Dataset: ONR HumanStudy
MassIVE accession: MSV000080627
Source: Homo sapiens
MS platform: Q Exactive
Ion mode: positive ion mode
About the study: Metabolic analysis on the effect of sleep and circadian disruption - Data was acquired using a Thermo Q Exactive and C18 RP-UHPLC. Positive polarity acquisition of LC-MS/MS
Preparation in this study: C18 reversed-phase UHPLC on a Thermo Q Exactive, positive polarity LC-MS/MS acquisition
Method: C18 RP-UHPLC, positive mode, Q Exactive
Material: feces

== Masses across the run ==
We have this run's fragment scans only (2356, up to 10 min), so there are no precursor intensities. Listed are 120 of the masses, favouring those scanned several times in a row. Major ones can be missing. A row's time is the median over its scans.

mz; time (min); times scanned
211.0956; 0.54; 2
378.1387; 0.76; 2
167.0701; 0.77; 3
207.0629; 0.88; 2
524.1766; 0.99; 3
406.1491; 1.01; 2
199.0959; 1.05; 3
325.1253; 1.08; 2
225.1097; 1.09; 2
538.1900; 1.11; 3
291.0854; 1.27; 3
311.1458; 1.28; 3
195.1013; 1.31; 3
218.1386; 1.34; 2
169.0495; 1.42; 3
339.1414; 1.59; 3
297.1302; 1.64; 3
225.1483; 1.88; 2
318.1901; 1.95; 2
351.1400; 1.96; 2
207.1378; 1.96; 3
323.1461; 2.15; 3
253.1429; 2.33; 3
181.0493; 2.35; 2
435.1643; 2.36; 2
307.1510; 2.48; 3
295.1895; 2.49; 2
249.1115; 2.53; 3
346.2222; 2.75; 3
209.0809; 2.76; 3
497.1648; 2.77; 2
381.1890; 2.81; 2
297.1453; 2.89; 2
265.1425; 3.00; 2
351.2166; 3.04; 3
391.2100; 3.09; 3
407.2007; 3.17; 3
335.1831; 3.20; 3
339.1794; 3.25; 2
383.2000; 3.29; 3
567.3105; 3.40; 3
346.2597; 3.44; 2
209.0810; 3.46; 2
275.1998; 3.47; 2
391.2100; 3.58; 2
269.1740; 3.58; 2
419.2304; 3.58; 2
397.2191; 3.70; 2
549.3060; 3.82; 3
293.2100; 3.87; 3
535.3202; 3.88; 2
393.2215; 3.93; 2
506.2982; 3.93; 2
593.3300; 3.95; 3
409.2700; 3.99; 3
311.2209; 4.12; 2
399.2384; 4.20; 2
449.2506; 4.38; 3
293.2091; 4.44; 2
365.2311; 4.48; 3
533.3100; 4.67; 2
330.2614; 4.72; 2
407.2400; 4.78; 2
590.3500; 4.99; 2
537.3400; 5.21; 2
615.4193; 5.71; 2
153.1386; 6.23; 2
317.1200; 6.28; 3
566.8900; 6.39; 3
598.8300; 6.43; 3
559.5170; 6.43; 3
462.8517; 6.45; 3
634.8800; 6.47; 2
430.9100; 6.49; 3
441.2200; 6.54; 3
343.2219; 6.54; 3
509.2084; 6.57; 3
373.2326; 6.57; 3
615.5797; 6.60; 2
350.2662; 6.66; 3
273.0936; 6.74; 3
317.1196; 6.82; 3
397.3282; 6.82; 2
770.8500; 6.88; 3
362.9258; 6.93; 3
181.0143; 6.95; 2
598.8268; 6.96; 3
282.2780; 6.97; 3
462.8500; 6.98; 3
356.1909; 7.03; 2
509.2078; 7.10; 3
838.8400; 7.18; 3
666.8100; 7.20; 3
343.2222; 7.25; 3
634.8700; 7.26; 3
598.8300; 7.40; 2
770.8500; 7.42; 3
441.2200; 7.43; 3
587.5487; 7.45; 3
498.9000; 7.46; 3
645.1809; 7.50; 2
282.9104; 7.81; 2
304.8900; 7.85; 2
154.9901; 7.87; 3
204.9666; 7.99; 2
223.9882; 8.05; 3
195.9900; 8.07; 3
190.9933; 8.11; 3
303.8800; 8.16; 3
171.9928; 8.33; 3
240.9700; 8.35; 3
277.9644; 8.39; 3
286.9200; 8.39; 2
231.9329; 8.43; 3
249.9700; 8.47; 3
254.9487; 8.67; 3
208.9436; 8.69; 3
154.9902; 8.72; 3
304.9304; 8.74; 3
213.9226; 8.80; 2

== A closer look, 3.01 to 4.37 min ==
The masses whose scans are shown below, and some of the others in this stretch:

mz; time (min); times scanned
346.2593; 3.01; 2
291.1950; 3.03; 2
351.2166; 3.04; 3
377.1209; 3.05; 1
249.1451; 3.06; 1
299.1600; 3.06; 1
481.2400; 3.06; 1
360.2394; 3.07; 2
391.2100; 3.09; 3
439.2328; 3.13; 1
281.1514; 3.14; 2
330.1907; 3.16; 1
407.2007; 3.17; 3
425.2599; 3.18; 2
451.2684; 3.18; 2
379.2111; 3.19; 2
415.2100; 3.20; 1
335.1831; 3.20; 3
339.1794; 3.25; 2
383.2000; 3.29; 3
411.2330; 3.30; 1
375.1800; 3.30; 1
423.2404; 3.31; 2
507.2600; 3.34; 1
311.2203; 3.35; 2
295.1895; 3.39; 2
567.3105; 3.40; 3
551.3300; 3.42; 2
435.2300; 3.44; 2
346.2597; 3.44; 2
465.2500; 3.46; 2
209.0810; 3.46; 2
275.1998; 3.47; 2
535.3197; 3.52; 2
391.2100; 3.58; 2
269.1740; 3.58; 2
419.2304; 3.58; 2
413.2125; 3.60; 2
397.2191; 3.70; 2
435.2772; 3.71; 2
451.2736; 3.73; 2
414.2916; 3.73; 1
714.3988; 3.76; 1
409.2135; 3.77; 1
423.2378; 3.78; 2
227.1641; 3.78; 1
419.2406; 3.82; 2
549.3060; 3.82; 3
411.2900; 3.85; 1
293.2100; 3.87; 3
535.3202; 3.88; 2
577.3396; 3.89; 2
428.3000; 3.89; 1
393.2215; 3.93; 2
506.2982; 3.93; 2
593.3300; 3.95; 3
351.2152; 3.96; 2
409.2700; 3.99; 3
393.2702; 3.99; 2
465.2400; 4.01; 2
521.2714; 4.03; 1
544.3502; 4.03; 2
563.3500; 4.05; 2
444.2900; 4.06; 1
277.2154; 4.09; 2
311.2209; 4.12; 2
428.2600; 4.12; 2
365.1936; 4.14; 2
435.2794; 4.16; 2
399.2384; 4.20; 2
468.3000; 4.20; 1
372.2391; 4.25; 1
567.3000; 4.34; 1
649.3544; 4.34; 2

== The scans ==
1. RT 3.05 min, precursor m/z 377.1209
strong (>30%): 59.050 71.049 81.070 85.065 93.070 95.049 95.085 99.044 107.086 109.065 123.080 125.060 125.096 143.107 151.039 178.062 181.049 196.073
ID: Tentative composition C19H21O8+. This ion alone may not settle the call.
Annotated peaks: m/z 181.049 C9H9O4+; m/z 151.039 C8H7O3+; m/z 143.107 C8H15O2+; m/z 125.060 C7H9O2+; m/z 109.065 C7H9O+; m/z 107.086 C8H11+; m/z 99.044 C5H7O2+; m/z 95.085 C7H11+; m/z 95.049 C6H7O+; m/z 93.070 C7H9+; m/z 85.065 C5H9O+; m/z 81.070 C6H9+; m/z 71.049 C4H7O+; m/z 59.050 C3H7O+

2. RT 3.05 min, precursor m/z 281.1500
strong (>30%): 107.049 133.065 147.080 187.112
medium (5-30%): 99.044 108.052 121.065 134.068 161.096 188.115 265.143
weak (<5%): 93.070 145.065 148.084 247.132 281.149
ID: Formula candidates: C14H21N2O4+, score 0.29.

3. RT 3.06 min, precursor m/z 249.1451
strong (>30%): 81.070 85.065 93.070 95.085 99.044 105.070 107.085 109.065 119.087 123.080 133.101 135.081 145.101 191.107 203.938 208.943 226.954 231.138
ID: Fragments with one fitting formula: 107.085 C8H11+, 95.085 C7H11+, 93.070 C7H9+, 81.070 C6H9+.

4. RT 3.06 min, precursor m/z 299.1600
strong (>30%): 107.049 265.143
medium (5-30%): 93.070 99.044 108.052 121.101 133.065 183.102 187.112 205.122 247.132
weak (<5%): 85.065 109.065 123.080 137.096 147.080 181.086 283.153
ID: Fragments with one fitting formula: 93.070 C7H9+.

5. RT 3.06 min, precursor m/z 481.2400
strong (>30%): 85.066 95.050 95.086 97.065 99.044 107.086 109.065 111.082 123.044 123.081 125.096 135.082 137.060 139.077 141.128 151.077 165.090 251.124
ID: Fragments with one fitting formula: 111.082 C7H11O+, 107.086 C8H11+, 95.086 C7H11+, 95.050 C6H7O+, 85.066 C5H9O+.

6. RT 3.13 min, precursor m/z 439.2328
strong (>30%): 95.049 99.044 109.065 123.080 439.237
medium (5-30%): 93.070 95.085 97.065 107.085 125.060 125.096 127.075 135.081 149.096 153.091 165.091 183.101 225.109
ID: Fragments with one fitting formula: 107.085 C8H11+, 95.085 C7H11+, 93.070 C7H9+. Formula candidates: C23H35O8+, score 0.40; C24H31N4O4+, score 0.10.

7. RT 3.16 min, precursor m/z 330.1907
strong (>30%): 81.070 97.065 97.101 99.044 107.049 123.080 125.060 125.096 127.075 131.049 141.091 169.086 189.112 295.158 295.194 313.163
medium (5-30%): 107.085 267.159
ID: C16H28NO6+; most likely C16H27NO6 as [M+H]+. No structure assigned.
Annotated peaks: m/z 313.163 C16H25O6+ loss of NH3; m/z 267.159 C15H23O4+ loss of CH5NO2; m/z 189.112 C9H17O4+; m/z 169.086 C9H13O3+; m/z 141.091 C8H13O2+; m/z 131.049 C9H7O+; m/z 127.075 C7H11O2+; m/z 125.060 C7H9O2+; m/z 107.085 C8H11+; m/z 107.049 C7H7O+; m/z 99.044 C5H7O2+; m/z 97.101 C7H13+; m/z 97.065 C6H9O+; m/z 81.070 C6H9+

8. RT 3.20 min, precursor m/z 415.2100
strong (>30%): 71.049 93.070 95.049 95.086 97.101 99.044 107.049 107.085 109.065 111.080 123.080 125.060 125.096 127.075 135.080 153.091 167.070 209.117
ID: Tentative composition C24H31O6+. This ion alone may not settle the call.
Annotated peaks: m/z 209.117 C12H17O3+; m/z 167.070 C9H11O3+; m/z 127.075 C7H11O2+; m/z 125.060 C7H9O2+; m/z 111.080 C7H11O+; m/z 109.065 C7H9O+; m/z 107.085 C8H11+; m/z 107.049 C7H7O+; m/z 99.044 C5H7O2+; m/z 97.101 C7H13+; m/z 95.086 C7H11+; m/z 95.049 C6H7O+; m/z 93.070 C7H9+; m/z 71.049 C4H7O+

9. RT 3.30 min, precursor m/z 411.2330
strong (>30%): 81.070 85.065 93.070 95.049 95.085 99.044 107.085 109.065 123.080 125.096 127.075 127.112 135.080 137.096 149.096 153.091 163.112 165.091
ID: Fragments with one fitting formula: 107.085 C8H11+, 95.085 C7H11+, 93.070 C7H9+, 81.070 C6H9+. Formula candidates: C29H31O2+, score 0.16; C17H35N2O9+, score 0.14.

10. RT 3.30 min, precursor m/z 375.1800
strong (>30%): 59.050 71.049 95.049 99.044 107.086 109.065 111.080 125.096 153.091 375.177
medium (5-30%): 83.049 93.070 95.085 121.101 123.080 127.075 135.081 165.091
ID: Tentative composition C21H27O6+.
Annotated peaks: m/z 375.177 precursor; m/z 165.091 C10H13O2+; m/z 127.075 C7H11O2+; m/z 111.080 C7H11O+; m/z 109.065 C7H9O+; m/z 107.086 C8H11+; m/z 99.044 C5H7O2+; m/z 95.085 C7H11+; m/z 95.049 C6H7O+; m/z 93.070 C7H9+; m/z 83.049 C5H7O+; m/z 71.049 C4H7O+; m/z 59.050 C3H7O+

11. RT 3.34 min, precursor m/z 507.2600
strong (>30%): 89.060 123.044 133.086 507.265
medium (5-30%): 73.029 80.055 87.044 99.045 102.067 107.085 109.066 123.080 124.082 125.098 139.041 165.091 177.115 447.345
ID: Fragments with one fitting formula: 109.066 C7H9O+, 107.085 C8H11+, 99.045 C5H7O2+, 89.060 C4H9O2+, 87.044 C4H7O2+, 73.029 C3H5O2+. Possible markers: 89.060 (polyethylene glycol unit).

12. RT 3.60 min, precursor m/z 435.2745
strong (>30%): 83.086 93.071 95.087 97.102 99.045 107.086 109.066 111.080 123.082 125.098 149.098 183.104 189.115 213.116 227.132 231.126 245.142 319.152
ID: Fragments with one fitting formula: 107.086 C8H11+, 99.045 C5H7O2+, 97.102 C7H13+, 95.087 C7H11+, 93.071 C7H9+, 83.086 C6H11+.

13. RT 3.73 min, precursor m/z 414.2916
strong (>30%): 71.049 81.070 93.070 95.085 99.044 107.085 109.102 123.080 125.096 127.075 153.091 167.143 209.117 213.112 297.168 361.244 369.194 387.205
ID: Fragments with one fitting formula: 109.102 C8H13+, 107.085 C8H11+, 95.085 C7H11+, 93.070 C7H9+, 81.070 C6H9+.

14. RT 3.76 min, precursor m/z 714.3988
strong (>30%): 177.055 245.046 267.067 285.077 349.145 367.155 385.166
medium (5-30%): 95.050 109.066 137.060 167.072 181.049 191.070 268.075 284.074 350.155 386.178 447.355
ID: Fragments with one fitting formula: 109.066 C7H9O+, 95.050 C6H7O+. Formula candidates: C43H56NO8+, score 0.10.

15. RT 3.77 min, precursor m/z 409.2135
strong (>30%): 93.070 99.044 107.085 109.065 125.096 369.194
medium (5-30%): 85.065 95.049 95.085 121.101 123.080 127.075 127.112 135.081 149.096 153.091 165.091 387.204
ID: Fragments with one fitting formula: 107.085 C8H11+, 95.085 C7H11+, 93.070 C7H9+. Formula candidates: C24H29N2O4+, score 0.09.

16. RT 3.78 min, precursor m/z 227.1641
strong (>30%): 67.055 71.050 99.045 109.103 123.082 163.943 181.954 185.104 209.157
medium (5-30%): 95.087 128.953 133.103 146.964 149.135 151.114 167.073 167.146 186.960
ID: Ion formula C13H23O3+; adduct and structure open. This scan alone may not settle the call. Some main peaks are unassigned, so the spectrum may be mixed.

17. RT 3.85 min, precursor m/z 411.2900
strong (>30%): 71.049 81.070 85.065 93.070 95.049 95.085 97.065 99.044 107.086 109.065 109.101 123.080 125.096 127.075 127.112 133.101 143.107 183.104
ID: Fragments with one fitting formula: 109.101 C8H13+, 107.086 C8H11+, 95.085 C7H11+, 93.070 C7H9+, 81.070 C6H9+. Formula candidates: C27H39O3+, score 0.49.

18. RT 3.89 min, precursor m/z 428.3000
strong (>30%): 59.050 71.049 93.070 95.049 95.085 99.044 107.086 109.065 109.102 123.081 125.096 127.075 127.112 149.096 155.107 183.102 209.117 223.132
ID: Tentative composition C23H42NO6+.
Annotated peaks: m/z 223.132 C13H19O3+; m/z 209.117 C12H17O3+; m/z 183.102 C10H15O3+; m/z 155.107 C9H15O2+; m/z 127.112 C8H15O+; m/z 127.075 C7H11O2+; m/z 109.102 C8H13+; m/z 109.065 C7H9O+; m/z 107.086 C8H11+; m/z 99.044 C5H7O2+; m/z 95.085 C7H11+; m/z 95.049 C6H7O+; m/z 93.070 C7H9+; m/z 71.049 C4H7O+; m/z 59.050 C3H7O+

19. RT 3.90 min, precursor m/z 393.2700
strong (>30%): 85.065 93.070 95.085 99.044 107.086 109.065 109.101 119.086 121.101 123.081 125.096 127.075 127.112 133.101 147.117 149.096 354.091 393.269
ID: Fragments with one fitting formula: 147.117 C11H15+, 119.086 C9H11+, 109.101 C8H13+, 107.086 C8H11+, 95.085 C7H11+, 93.070 C7H9+.

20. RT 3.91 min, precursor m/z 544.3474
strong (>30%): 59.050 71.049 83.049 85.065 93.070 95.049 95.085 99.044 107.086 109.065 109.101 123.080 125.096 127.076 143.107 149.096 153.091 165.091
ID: C28H50NO9+; most likely C28H46O9 as [M+NH4]+. No structure assigned.
Annotated peaks: m/z 165.091 C10H13O2+; m/z 143.107 C8H15O2+; m/z 127.076 C7H11O2+; m/z 109.101 C8H13+; m/z 109.065 C7H9O+; m/z 107.086 C8H11+; m/z 99.044 C5H7O2+; m/z 95.085 C7H11+; m/z 95.049 C6H7O+; m/z 93.070 C7H9+; m/z 85.065 C5H9O+; m/z 83.049 C5H7O+; m/z 71.049 C4H7O+; m/z 59.050 C3H7O+

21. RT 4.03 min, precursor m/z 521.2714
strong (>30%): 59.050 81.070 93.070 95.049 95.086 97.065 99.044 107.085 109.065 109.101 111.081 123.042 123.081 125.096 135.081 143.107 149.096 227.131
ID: Tentative composition C26H42NaO9+. This spectrum alone may not be enough to confirm it.
Annotated peaks: m/z 143.107 C8H15O2+; m/z 123.042 C5H8NaO2+; m/z 111.081 C7H11O+; m/z 109.101 C8H13+; m/z 109.065 C7H9O+; m/z 107.085 C8H11+; m/z 99.044 C5H7O2+; m/z 97.065 C6H9O+; m/z 95.086 C7H11+; m/z 95.049 C6H7O+; m/z 93.070 C7H9+; m/z 81.070 C6H9+; m/z 59.050 C3H7O+

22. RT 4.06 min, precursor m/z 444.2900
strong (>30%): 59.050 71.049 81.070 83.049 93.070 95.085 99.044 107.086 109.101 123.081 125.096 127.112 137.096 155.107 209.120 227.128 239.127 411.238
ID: Fragments with one fitting formula: 109.101 C8H13+, 107.086 C8H11+, 95.085 C7H11+, 93.070 C7H9+, 81.070 C6H9+, 59.050 C3H7O+.

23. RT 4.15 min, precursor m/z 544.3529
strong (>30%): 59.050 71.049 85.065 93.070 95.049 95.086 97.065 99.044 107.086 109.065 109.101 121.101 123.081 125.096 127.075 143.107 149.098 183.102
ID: C28H50NO9+; most likely C28H46O9 as [M+NH4]+. No structure assigned.
Annotated peaks: m/z 183.102 C10H15O3+; m/z 143.107 C8H15O2+; m/z 127.075 C7H11O2+; m/z 109.101 C8H13+; m/z 109.065 C7H9O+; m/z 107.086 C8H11+; m/z 99.044 C5H7O2+; m/z 97.065 C6H9O+; m/z 95.086 C7H11+; m/z 95.049 C6H7O+; m/z 93.070 C7H9+; m/z 85.065 C5H9O+; m/z 71.049 C4H7O+; m/z 59.050 C3H7O+

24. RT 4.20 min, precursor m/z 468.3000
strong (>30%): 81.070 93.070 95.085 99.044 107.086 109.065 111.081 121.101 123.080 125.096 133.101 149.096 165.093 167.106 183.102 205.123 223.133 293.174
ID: Tentative composition C25H42NO7+.
Annotated peaks: m/z 293.174 C17H25O4+; m/z 223.133 C13H19O3+; m/z 205.123 C13H17O2+; m/z 183.102 C10H15O3+; m/z 167.106 C10H15O2+; m/z 111.081 C7H11O+; m/z 109.065 C7H9O+; m/z 107.086 C8H11+; m/z 99.044 C5H7O2+; m/z 95.085 C7H11+; m/z 93.070 C7H9+; m/z 81.070 C6H9+

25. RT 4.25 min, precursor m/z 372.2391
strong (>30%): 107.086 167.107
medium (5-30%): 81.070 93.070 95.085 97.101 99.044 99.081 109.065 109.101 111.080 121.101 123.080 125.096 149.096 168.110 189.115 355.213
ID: Ion formula C19H34NO6+; adduct and structure open.
Annotated peaks: m/z 355.213 C19H31O6+ loss of NH3; m/z 167.107 C10H15O2+; m/z 111.080 C7H11O+; m/z 109.101 C8H13+; m/z 109.065 C7H9O+; m/z 107.086 C8H11+; m/z 99.081 C6H11O+; m/z 99.044 C5H7O2+; m/z 97.101 C7H13+; m/z 95.085 C7H11+; m/z 93.070 C7H9+; m/z 81.070 C6H9+

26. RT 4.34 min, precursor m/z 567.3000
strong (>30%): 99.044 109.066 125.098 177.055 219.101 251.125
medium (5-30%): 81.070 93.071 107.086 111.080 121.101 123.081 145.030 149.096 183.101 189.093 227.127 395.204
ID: Fragments with one fitting formula: 109.066 C7H9O+, 107.086 C8H11+, 93.071 C7H9+, 81.070 C6H9+.

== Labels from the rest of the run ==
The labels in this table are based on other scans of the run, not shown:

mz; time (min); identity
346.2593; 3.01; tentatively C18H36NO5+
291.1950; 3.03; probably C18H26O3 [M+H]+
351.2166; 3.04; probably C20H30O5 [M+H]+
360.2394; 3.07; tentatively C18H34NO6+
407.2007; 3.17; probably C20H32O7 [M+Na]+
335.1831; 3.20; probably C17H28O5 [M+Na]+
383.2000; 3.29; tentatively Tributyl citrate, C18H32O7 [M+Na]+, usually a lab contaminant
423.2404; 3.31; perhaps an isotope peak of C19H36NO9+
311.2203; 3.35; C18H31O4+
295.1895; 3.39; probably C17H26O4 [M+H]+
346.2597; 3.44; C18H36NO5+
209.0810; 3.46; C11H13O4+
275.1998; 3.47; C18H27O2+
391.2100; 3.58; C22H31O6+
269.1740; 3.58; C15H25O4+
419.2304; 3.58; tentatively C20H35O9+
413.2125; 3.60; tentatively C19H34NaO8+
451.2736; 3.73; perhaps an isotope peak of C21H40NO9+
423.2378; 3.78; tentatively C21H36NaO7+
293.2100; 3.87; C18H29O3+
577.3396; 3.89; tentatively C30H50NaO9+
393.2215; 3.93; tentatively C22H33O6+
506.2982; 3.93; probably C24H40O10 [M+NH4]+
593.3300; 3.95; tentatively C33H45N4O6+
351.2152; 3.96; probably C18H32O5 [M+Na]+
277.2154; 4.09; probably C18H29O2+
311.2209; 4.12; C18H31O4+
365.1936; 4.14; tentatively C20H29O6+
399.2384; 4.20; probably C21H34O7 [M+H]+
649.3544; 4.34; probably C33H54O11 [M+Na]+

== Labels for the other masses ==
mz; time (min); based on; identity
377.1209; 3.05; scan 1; tentatively C19H21O8+
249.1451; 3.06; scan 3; unknown
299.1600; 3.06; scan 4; unknown
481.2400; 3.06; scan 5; unknown
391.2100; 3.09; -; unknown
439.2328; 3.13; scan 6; unknown
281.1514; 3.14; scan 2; unknown
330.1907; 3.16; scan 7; probably C16H27NO6 [M+H]+
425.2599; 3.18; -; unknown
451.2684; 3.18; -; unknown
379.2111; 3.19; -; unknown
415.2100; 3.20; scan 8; tentatively C24H31O6+
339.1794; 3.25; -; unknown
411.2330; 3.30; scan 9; unknown
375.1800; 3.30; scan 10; tentatively C21H27O6+
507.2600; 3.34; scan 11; unknown
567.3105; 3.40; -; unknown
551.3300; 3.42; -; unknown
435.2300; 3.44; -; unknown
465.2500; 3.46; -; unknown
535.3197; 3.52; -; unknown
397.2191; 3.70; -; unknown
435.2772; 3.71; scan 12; unknown
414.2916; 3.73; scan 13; unknown
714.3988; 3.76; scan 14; unknown
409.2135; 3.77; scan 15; unknown
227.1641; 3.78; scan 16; probably C13H23O3+ (the spectrum may be mixed)
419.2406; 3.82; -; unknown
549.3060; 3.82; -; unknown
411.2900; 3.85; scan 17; unknown
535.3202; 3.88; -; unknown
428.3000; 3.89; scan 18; tentatively C23H42NO6+
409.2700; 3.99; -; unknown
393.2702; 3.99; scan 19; unknown
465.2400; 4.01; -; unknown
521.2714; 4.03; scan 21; tentatively C26H42NaO9+
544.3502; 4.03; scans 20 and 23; probably C28H46O9 [M+NH4]+
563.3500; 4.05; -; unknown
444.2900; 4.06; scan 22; unknown
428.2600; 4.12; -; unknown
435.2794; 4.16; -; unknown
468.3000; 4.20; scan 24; tentatively C25H42NO7+
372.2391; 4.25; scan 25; C19H34NO6+
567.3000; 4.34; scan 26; unknown